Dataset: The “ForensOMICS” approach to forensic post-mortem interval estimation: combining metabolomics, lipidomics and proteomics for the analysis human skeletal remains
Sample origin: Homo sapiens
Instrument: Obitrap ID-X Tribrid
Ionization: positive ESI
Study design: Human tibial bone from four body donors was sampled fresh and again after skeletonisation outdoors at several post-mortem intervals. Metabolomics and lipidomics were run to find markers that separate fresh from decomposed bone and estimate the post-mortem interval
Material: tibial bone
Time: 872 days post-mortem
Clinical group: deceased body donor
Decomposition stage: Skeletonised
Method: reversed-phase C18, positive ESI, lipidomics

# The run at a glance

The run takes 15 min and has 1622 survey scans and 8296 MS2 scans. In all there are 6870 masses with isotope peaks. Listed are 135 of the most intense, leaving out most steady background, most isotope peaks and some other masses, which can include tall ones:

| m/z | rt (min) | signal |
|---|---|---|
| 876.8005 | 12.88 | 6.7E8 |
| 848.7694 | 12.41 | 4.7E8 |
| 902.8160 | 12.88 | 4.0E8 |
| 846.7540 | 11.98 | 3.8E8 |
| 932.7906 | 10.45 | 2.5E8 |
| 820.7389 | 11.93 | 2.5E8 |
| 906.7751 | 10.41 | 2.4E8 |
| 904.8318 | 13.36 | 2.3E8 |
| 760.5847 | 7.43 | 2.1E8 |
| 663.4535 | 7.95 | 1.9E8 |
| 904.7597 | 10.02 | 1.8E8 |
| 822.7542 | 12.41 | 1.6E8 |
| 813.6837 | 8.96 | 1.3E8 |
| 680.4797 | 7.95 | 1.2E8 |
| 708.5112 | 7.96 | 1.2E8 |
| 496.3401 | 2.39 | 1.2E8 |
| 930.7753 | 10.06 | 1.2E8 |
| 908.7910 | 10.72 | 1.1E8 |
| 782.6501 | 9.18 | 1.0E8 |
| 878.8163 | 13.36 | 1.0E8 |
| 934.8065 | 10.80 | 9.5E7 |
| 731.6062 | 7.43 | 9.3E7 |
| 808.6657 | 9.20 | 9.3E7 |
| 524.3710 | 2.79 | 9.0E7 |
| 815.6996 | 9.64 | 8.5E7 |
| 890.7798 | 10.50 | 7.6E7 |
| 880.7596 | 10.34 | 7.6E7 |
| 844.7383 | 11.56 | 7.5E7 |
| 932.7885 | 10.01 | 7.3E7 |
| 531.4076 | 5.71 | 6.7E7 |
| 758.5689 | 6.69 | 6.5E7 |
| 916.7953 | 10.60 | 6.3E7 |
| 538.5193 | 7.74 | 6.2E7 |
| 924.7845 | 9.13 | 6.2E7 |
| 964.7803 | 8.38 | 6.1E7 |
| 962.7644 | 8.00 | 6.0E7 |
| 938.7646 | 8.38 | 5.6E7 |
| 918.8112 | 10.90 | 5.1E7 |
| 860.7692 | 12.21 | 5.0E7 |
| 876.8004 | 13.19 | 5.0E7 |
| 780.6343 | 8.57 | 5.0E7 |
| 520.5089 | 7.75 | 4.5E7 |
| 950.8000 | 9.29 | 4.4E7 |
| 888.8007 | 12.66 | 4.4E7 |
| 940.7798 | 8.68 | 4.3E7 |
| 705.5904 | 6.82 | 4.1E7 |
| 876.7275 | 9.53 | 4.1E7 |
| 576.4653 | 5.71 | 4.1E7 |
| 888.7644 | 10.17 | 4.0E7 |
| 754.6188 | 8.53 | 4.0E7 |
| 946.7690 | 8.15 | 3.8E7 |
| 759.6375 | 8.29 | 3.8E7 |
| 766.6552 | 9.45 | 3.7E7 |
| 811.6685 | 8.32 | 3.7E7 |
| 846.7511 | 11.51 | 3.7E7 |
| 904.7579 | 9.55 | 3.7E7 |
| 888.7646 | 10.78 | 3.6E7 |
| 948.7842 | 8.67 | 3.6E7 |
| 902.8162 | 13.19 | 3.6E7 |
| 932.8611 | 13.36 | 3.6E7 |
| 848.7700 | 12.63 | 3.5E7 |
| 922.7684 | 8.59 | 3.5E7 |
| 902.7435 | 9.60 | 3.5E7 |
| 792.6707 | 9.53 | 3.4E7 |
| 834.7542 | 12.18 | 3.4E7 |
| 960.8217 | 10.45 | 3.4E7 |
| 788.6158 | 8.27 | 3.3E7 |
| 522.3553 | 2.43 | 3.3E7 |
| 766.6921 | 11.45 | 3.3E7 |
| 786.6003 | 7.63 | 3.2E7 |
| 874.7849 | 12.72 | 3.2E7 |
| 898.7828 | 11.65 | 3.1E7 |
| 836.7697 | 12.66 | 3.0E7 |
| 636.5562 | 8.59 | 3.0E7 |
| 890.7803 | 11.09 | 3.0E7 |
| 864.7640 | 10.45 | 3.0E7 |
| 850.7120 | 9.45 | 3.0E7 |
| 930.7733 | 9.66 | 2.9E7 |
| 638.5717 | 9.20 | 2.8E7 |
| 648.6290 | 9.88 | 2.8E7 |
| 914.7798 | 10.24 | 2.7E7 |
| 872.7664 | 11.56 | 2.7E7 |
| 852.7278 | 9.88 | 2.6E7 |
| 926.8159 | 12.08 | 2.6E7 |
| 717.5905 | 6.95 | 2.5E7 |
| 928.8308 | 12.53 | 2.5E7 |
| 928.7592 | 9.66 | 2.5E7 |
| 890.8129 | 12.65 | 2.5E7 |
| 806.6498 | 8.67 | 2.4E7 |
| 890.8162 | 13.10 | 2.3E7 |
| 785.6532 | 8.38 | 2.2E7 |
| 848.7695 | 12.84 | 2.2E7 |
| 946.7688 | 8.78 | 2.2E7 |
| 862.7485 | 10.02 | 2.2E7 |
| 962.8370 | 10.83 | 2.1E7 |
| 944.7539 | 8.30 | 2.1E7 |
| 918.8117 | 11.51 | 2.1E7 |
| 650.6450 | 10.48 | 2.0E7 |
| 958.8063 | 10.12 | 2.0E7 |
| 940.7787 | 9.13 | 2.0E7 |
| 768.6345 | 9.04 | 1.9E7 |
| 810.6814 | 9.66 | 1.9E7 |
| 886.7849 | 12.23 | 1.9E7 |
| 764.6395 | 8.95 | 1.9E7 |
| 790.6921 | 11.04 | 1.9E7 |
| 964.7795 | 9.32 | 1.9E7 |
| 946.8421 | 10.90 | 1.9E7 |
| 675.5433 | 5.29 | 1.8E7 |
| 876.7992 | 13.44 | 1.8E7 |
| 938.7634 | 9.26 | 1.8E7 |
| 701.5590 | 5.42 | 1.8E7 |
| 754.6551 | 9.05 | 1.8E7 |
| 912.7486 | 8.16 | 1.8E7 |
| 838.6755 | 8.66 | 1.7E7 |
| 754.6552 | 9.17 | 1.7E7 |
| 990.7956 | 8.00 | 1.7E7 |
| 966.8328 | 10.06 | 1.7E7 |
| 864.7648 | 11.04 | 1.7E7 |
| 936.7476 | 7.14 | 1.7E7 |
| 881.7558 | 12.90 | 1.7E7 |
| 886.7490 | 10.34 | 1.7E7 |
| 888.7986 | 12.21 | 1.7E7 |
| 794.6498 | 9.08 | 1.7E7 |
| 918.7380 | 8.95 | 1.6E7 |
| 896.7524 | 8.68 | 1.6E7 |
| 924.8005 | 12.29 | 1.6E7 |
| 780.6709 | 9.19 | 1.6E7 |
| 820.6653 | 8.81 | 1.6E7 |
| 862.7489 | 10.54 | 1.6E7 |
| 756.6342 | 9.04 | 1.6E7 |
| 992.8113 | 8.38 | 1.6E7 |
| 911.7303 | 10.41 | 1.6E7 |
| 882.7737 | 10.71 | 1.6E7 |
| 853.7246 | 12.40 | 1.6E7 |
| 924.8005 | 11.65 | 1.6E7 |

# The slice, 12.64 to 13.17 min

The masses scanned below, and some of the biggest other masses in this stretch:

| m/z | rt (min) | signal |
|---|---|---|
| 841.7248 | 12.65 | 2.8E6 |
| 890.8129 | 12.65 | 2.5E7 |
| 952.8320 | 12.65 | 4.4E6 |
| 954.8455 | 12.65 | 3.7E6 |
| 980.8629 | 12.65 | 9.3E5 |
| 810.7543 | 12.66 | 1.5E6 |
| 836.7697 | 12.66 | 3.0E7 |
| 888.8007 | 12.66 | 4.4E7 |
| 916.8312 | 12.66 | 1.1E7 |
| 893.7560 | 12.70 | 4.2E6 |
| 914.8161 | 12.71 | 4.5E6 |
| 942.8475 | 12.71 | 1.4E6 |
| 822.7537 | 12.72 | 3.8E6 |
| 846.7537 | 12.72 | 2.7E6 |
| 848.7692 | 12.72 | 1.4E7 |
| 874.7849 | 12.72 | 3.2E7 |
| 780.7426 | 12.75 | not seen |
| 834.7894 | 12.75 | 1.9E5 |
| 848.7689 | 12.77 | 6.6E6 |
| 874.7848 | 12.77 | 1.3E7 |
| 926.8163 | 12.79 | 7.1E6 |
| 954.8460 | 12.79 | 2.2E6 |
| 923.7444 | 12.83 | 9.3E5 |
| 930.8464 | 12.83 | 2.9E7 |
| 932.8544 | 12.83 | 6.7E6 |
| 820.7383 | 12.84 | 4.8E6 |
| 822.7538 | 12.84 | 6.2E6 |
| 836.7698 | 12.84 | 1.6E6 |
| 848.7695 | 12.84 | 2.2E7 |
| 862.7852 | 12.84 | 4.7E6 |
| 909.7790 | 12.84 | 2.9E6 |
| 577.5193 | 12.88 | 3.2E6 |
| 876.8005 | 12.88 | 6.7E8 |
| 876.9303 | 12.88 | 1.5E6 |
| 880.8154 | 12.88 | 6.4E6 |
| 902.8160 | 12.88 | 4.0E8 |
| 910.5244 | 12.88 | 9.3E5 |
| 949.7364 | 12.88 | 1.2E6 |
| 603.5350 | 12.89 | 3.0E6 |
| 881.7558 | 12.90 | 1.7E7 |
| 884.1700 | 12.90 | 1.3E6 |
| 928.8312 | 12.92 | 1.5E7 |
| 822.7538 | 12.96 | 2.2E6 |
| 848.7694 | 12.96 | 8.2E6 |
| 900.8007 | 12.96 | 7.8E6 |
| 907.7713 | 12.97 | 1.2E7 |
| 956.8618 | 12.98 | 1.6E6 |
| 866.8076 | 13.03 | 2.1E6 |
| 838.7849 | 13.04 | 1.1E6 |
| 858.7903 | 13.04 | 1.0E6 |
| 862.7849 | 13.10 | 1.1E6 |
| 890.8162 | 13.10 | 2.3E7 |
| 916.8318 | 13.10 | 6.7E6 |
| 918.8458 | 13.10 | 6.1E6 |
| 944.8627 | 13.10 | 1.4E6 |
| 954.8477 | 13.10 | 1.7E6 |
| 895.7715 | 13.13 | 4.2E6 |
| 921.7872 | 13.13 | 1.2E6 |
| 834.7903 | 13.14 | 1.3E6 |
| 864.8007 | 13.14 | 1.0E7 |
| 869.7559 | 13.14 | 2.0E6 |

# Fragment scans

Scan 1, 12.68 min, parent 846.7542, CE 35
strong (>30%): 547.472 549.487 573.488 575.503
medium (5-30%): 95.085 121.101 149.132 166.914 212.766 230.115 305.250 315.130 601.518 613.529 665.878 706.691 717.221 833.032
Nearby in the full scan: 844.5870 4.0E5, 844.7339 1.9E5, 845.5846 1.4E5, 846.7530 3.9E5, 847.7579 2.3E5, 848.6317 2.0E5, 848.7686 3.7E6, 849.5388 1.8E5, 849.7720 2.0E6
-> Lipid: TG 50:3 (C53H96O6, [M+NH4]+). Only the total of carbons and double bonds is known.
Annotated peaks: 601.518: C39H69O4+; 575.503: C37H67O4+; 573.488: C37H65O4+; 549.487: C35H65O4+; 547.472: C35H63O4+; 149.132: C11H17+; 95.085: C7H11+

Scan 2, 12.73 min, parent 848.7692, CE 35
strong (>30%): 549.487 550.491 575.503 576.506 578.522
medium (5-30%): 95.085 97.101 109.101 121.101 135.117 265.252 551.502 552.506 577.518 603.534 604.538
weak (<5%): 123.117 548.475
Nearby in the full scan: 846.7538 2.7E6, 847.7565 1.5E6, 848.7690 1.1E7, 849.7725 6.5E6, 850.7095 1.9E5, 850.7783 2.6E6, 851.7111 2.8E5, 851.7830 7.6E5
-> triacylglycerol; TG 50:2; C53H98O6; [M+NH4]+.
Annotated peaks: 603.534: C39H71O4+; 577.518: C37H69O4+; 575.503: C37H67O4+; 551.502: C35H67O4+; 549.487: C35H65O4+; 265.252: C18H33O+; 123.117: C9H15+; 109.101: C8H13+; 97.101: C7H13+; 95.085: C7H11+

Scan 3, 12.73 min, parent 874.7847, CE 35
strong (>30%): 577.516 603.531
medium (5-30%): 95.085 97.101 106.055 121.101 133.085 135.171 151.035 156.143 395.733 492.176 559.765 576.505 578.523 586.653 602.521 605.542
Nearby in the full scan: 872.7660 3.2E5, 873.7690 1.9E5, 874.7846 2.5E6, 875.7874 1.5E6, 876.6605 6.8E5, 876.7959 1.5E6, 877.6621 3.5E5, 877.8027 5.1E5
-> C55H104NO6+; most likely C55H100O6 as [M+NH4]+. No structure assigned. (p = 0.94).
Annotated peaks: 603.531: C39H71O4+; 577.516: C37H69O4+; 97.101: C7H13+; 95.085: C7H11+

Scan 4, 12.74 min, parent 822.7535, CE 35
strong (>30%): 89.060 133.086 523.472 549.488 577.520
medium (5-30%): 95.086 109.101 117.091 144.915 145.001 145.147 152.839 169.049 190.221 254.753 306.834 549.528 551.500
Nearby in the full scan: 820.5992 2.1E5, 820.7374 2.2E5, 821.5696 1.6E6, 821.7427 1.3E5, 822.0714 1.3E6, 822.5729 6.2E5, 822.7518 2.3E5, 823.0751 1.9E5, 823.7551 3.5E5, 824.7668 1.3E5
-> Low-mass fragments fit 117.091 C6H13O2+, 109.101 C8H13+, 95.086 C7H11+, 89.060 C4H9O2+. Commonly read as 89.060 (polyethylene glycol unit), though other structures fit. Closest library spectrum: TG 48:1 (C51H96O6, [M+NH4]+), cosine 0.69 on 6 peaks; too weak to name it. The spectrum may be mixed.

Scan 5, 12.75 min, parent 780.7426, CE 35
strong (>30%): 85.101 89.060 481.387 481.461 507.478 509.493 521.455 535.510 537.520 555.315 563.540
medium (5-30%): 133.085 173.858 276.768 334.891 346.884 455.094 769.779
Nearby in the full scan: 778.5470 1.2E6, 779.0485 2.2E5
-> C49H98NO5+; most likely C49H94O5 as [M+NH4]+. No structure assigned. (p = 0.93).
Annotated peaks: 563.540: C37H71O3+; 535.510: C35H67O3+; 509.493: C33H65O3+; 507.478: C33H63O3+; 481.461: C31H61O3+; 85.101: C6H13+

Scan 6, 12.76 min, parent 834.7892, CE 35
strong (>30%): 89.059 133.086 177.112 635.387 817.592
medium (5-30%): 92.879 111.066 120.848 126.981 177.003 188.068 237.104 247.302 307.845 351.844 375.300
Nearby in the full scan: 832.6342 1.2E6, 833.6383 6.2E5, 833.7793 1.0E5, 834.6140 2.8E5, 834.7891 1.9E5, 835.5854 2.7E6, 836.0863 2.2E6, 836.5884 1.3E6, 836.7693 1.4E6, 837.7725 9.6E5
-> Best ion formula, uncertain: C53H104NO5+. The spectrum may be mixed.

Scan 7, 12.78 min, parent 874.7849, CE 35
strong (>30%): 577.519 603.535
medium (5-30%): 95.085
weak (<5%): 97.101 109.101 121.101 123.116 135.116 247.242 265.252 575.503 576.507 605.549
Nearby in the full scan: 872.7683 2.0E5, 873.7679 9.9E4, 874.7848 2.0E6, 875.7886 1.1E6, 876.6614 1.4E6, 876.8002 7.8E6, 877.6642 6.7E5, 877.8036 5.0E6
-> triacylglycerol; TG 52:3; C55H100O6; [M+NH4]+. Sum composition; the individual chains are not resolved.
Annotated peaks: 603.535: C39H71O4+; 577.519: C37H69O4+; 575.503: C37H67O4+; 265.252: C18H33O+; 109.101: C8H13+; 95.085: C7H11+

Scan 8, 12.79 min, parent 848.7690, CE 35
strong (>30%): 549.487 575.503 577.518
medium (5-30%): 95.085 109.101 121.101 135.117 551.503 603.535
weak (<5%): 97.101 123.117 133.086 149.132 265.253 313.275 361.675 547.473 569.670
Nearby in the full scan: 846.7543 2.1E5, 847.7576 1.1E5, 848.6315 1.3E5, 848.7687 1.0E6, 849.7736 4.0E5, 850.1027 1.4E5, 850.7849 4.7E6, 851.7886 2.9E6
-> [M+NH4]+ of TG 50:2, C53H98O6 (rule-based lipid annotation).
Annotated peaks: 603.535: C39H71O4+; 577.518: C37H69O4+; 575.503: C37H67O4+; 551.503: C35H67O4+; 549.487: C35H65O4+; 313.275: C19H37O3+; 109.101: C8H13+; 97.101: C7H13+; 95.085: C7H11+

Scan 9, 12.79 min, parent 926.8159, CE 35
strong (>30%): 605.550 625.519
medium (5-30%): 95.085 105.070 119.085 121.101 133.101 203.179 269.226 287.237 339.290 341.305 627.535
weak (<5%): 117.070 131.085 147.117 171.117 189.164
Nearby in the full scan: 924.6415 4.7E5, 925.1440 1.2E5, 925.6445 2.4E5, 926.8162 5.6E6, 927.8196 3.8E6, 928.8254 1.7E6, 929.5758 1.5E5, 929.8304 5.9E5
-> [M+NH4]+ of TG 56:5, C59H104O6 (rule-based lipid annotation).
Annotated peaks: 627.535: C41H71O4+; 625.519: C41H69O4+; 605.550: C39H73O4+; 341.305: C21H41O3+; 339.290: C21H39O3+; 287.237: C20H31O+; 269.226: C20H29+; 203.179: C15H23+; 147.117: C11H15+; 131.085: C10H11+; 119.085: C9H11+; 117.070: C9H9+; 105.070: C8H9+; 95.085: C7H11+

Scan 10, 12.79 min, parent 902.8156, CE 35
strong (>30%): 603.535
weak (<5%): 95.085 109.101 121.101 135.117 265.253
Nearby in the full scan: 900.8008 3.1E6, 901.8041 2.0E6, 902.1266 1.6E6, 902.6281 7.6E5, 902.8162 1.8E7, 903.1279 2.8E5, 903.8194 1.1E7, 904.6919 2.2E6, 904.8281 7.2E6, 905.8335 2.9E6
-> Level 3: TG 54:3 | C57H104O6 | [M+NH4]+.
Annotated peaks: 603.535: C39H71O4+; 265.253: C18H33O+; 95.085: C7H11+

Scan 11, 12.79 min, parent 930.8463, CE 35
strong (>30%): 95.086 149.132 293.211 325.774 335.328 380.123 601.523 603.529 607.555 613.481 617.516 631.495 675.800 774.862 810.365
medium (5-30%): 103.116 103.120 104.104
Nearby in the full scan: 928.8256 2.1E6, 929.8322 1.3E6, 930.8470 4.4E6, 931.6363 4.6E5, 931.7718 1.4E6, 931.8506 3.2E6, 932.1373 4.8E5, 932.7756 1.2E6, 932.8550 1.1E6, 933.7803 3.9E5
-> Composition C59H112NO6+; not identified further.

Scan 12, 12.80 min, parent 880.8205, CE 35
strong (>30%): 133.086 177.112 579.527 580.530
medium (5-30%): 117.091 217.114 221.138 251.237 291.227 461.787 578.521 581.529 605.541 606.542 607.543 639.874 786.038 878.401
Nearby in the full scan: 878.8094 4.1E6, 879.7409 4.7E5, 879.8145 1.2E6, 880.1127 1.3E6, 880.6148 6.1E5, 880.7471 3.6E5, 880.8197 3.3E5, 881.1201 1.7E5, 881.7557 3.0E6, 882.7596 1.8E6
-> Best ion formula, uncertain: C55H108NO6+. The selected precursor is its M+2 isotope peak. (p = 0.67) The spectrum may be mixed.

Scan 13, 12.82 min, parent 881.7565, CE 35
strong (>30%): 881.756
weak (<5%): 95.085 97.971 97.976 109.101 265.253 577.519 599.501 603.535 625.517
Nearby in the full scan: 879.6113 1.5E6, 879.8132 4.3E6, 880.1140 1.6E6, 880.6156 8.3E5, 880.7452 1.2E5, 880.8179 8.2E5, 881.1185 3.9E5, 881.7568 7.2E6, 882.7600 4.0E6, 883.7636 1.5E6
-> C55H102NaO6+; most likely C55H102O6 as [M+Na]+. No structure assigned. (p = 0.96).
Annotated peaks: 881.756: C55H102NaO6+ precursor; 625.517: C39H70NaO4+; 603.535: C39H71O4+; 577.519: C37H69O4+; 265.253: C18H33O+; 109.101: C8H13+; 95.085: C7H11+

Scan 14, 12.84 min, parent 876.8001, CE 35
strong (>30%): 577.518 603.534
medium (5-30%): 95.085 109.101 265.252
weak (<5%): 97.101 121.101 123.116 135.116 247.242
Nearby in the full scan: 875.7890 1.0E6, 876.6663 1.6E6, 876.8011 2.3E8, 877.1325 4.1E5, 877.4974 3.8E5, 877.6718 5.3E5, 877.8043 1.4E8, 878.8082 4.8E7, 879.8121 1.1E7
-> Appears at about the same time as scan 13, and together they fit one molecule, C55H102O6, as [M+Na]+ there and [M+NH4]+ here. Level 3: TG 52:2 | C55H102O6 | [M+NH4]+. Sum composition; the individual chains are not resolved.
Annotated peaks: 603.534: C39H71O4+; 577.518: C37H69O4+; 265.252: C18H33O+; 109.101: C8H13+; 95.085: C7H11+

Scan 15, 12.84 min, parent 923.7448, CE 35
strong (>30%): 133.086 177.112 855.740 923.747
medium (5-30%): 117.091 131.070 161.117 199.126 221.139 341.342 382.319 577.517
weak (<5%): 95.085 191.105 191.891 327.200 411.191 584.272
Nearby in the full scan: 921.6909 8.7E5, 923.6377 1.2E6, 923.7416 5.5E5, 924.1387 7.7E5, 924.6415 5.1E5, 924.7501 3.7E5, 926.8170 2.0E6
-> Best ion formula, uncertain: C57H104KO6+. The spectrum may be mixed.
Annotated peaks: 923.747: C57H104KO6+ precursor; 855.740: C55H99O6+ (loss of C2H5K); 577.517: C37H69O4+; 411.191: C23H32KO4+; 341.342: C22H45O2+; 161.117: C8H17O3+; 131.070: C6H11O3+; 117.091: C6H13O2+; 95.085: C7H11+

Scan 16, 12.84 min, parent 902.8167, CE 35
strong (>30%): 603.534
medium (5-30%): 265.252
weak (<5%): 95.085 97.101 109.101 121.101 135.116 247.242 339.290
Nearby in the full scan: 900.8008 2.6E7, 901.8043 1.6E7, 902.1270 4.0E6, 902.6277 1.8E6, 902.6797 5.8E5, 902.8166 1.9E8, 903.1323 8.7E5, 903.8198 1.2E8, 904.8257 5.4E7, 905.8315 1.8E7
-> triacylglycerol; TG 54:3; C57H104O6; [M+NH4]+.
Annotated peaks: 603.534: C39H71O4+; 265.252: C18H33O+; 95.085: C7H11+

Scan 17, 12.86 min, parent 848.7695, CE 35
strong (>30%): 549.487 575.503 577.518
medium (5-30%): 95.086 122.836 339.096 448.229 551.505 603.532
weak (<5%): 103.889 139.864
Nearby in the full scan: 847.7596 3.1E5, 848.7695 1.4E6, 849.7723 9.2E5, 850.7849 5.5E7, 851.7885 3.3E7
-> triacylglycerol; TG 50:2; C53H98O6; [M+NH4]+.
Annotated peaks: 603.532: C39H71O4+; 577.518: C37H69O4+; 575.503: C37H67O4+; 549.487: C35H65O4+; 95.086: C7H11+

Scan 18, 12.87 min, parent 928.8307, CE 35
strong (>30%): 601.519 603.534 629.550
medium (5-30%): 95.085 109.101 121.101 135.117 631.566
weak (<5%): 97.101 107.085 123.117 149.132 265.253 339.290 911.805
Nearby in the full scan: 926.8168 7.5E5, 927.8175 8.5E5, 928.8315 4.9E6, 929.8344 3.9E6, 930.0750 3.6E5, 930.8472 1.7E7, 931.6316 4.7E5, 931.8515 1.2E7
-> [M+NH4]+ of TG 56:4, C59H106O6 (rule-based lipid annotation). Only the total of carbons and double bonds is known.
Annotated peaks: 631.566: C41H75O4+; 629.550: C41H73O4+; 603.534: C39H71O4+; 601.519: C39H69O4+; 265.253: C18H33O+; 109.101: C8H13+; 95.085: C7H11+

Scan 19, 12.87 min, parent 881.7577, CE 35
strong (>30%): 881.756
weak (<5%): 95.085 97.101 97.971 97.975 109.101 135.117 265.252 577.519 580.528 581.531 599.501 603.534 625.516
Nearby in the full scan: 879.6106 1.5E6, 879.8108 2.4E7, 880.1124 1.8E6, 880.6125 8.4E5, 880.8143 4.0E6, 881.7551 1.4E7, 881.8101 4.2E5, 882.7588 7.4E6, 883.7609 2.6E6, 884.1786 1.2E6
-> Appears at about the same time as scan 14, and together they fit one molecule, C55H102O6, as [M+NH4]+ there and [M+Na]+ here. The ion is then C55H102NaO6+.
Annotated peaks: 881.756: C55H102NaO6+ precursor; 625.516: C39H70NaO4+; 603.534: C39H71O4+; 577.519: C37H69O4+; 265.252: C18H33O+; 109.101: C8H13+; 97.101: C7H13+; 95.085: C7H11+

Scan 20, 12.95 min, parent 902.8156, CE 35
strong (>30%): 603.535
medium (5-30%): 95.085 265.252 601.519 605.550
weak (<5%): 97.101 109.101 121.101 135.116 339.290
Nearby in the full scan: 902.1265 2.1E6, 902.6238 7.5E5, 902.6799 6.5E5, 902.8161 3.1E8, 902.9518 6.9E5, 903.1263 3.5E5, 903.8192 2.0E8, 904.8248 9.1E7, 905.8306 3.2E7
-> Level 3: TG 54:3 | C57H104O6 | [M+NH4]+. Only the total of carbons and double bonds is known.
Annotated peaks: 605.550: C39H73O4+; 603.535: C39H71O4+; 601.519: C39H69O4+; 265.252: C18H33O+; 95.085: C7H11+

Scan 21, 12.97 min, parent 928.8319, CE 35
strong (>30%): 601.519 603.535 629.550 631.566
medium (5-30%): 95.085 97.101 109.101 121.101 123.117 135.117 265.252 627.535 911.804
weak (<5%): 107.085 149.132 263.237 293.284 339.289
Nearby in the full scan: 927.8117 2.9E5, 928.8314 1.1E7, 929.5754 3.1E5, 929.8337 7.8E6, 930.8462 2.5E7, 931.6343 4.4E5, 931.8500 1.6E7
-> [M+NH4]+ of TG 56:4, C59H106O6 (rule-based lipid annotation).
Annotated peaks: 911.804: C59H107O6+ (loss of NH3); 631.566: C41H75O4+; 629.550: C41H73O4+; 627.535: C41H71O4+; 603.535: C39H71O4+; 601.519: C39H69O4+; 339.289: C21H39O3+; 265.252: C18H33O+; 149.132: C11H17+; 123.117: C9H15+; 109.101: C8H13+; 97.101: C7H13+; 95.085: C7H11+

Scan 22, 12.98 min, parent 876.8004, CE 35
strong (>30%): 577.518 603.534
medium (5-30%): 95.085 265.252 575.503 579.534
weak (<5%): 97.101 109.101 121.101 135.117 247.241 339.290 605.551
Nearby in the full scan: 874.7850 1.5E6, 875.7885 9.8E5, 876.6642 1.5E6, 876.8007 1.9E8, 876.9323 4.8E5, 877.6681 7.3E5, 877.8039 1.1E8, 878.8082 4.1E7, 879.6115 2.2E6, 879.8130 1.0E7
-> Elutes with scan 13, and together they fit one molecule, C55H102O6, as [M+Na]+ there and [M+NH4]+ here. Lipid: TG 52:2 (C55H102O6, [M+NH4]+).
Annotated peaks: 603.534: C39H71O4+; 579.534: C37H71O4+; 577.518: C37H69O4+; 575.503: C37H67O4+; 265.252: C18H33O+; 109.101: C8H13+; 95.085: C7H11+

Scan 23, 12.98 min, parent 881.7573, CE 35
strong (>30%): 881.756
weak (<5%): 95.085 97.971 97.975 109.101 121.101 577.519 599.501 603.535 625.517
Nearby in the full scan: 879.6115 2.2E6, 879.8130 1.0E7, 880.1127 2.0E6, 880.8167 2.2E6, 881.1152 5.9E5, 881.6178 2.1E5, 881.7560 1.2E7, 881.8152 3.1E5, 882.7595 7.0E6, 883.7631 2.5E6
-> Elutes with scan 14, and together they fit one molecule, C55H102O6, as [M+NH4]+ there and [M+Na]+ here. The ion is then C55H102NaO6+.
Annotated peaks: 881.756: C55H102NaO6+ precursor; 625.517: C39H70NaO4+; 603.535: C39H71O4+; 577.519: C37H69O4+; 109.101: C8H13+; 95.085: C7H11+

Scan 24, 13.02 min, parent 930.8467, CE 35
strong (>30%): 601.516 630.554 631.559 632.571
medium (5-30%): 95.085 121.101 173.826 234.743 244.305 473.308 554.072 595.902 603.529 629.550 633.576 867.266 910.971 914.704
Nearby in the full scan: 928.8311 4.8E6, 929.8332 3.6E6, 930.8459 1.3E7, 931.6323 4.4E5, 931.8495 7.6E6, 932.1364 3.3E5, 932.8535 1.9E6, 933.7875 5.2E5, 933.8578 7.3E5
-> Composition C59H112NO6+; not identified further.

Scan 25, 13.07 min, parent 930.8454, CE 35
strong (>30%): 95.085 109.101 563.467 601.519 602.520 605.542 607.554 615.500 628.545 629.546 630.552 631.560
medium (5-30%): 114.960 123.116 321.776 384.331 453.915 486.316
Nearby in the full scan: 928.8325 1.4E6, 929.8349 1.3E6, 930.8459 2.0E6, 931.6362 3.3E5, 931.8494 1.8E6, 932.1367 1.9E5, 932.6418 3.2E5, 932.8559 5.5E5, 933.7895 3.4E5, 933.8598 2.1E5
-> Composition C59H112NO6+; not identified further.

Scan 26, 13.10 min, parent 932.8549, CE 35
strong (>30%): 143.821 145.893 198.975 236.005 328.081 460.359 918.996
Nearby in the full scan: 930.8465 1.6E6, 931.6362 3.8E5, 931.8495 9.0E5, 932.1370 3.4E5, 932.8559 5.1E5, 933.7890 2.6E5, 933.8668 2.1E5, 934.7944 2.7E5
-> Best ion formula, uncertain: C59H112NO6+. The selected precursor is its M+2 isotope peak.

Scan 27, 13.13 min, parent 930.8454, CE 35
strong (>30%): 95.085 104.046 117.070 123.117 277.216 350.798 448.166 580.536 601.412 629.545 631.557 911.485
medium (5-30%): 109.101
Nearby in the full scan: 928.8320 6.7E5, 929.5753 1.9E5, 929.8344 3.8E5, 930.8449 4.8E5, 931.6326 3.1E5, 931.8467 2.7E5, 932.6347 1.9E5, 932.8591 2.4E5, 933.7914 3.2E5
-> Best ion formula, uncertain: C59H112NO6+.

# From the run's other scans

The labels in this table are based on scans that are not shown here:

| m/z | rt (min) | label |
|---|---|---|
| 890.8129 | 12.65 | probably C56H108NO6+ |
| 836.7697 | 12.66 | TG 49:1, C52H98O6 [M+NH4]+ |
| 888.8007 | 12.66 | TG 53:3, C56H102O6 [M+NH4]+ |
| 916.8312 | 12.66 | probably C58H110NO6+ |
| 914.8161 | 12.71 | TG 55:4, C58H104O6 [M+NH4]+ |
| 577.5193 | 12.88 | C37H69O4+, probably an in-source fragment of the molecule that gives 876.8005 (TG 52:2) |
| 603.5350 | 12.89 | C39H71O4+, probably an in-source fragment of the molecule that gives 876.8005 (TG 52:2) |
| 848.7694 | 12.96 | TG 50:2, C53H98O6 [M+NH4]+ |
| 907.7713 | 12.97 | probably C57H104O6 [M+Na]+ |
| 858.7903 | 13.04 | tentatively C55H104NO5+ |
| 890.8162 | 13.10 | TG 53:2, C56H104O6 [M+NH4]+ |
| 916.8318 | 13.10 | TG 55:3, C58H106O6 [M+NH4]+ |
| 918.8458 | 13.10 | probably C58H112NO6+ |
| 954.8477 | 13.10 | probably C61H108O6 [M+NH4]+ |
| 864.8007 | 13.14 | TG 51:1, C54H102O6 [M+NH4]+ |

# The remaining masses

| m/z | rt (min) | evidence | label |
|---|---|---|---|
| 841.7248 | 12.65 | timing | probably [M+Na]+ of the molecule that gives 836.7697 (TG 49:1) |
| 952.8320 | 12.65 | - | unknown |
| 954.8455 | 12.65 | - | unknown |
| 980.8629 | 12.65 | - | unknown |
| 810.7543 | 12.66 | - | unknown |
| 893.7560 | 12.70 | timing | probably [M+Na]+ of the molecule that gives 888.8007 (TG 53:3) |
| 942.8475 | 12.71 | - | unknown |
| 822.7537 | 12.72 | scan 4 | unknown |
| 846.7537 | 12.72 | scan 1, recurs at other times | TG 50:3, C53H96O6 [M+NH4]+ (perhaps background, or a peak's tail) |
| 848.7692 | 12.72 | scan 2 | TG 50:2, C53H98O6 [M+NH4]+ |
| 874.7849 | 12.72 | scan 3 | probably C55H100O6 [M+NH4]+ |
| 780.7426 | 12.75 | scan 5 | probably C49H94O5 [M+NH4]+ (not in the survey scan, so doubtful) |
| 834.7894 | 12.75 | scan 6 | tentatively C53H104NO5+ (the spectrum may be mixed) |
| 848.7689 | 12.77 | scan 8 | TG 50:2, C53H98O6 [M+NH4]+ |
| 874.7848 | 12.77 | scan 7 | TG 52:3, C55H100O6 [M+NH4]+ |
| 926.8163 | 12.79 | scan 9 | TG 56:5, C59H104O6 [M+NH4]+ |
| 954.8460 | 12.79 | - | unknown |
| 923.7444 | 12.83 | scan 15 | tentatively C57H104KO6+ (the spectrum may be mixed) |
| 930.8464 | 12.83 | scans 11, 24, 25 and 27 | probably C59H112NO6+ |
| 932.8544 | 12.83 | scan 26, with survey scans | probably an isotope peak of 930.8464 |
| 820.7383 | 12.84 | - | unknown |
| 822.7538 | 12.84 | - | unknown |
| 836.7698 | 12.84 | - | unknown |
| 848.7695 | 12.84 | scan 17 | TG 50:2, C53H98O6 [M+NH4]+ |
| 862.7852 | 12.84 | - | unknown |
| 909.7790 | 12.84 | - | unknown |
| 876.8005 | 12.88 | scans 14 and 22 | TG 52:2, C55H102O6 [M+NH4]+ |
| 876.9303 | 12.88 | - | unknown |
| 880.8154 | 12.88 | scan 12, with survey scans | probably an isotope peak of 876.8005 |
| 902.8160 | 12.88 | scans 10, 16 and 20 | TG 54:3, C57H104O6 [M+NH4]+ |
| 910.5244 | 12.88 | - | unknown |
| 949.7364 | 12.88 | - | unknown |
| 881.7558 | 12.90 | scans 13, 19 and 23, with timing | probably [M+Na]+ of the molecule that gives 876.8005 (TG 52:2) |
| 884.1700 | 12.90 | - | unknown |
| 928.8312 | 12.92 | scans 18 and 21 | TG 56:4, C59H106O6 [M+NH4]+ |
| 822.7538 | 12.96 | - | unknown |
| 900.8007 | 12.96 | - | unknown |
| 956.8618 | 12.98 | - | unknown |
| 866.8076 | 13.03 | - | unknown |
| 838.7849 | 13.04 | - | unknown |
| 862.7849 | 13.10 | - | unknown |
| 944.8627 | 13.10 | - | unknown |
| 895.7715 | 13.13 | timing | probably [M+Na]+ of the molecule that gives 890.8162 (TG 53:2) |
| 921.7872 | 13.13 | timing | probably [M+Na]+ of the molecule that gives 916.8318 (TG 55:3) |
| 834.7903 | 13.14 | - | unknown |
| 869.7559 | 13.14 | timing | probably [M+Na]+ of the molecule that gives 864.8007 (TG 51:1) |

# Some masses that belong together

- At 12.66 min, 2 masses probably come from one molecule, TG 53:3 (C56H102O6): 888.8007 [M+NH4]+ and 893.7560 [M+Na]+.
- At 12.66 min, 2 masses probably come from one molecule, TG 49:1 (C52H98O6): 836.7697 [M+NH4]+ and 841.7248 [M+Na]+.
- At 12.88 min, 4 masses probably come from one molecule, TG 52:2 (C55H102O6): 876.8005 [M+NH4]+, 881.7558 [M+Na]+, 577.5193 fragment and 603.5350 fragment.
- At 13.10 min, 2 masses probably come from one molecule, TG 53:2 (C56H104O6): 890.8162 [M+NH4]+ and 895.7715 [M+Na]+.
- At 13.10 min, 2 masses probably come from one molecule, TG 55:3 (C58H106O6): 916.8318 [M+NH4]+ and 921.7872 [M+Na]+.
- At 13.14 min, 2 masses probably come from one molecule, TG 51:1 (C54H102O6): 864.8007 [M+NH4]+ and 869.7559 [M+Na]+.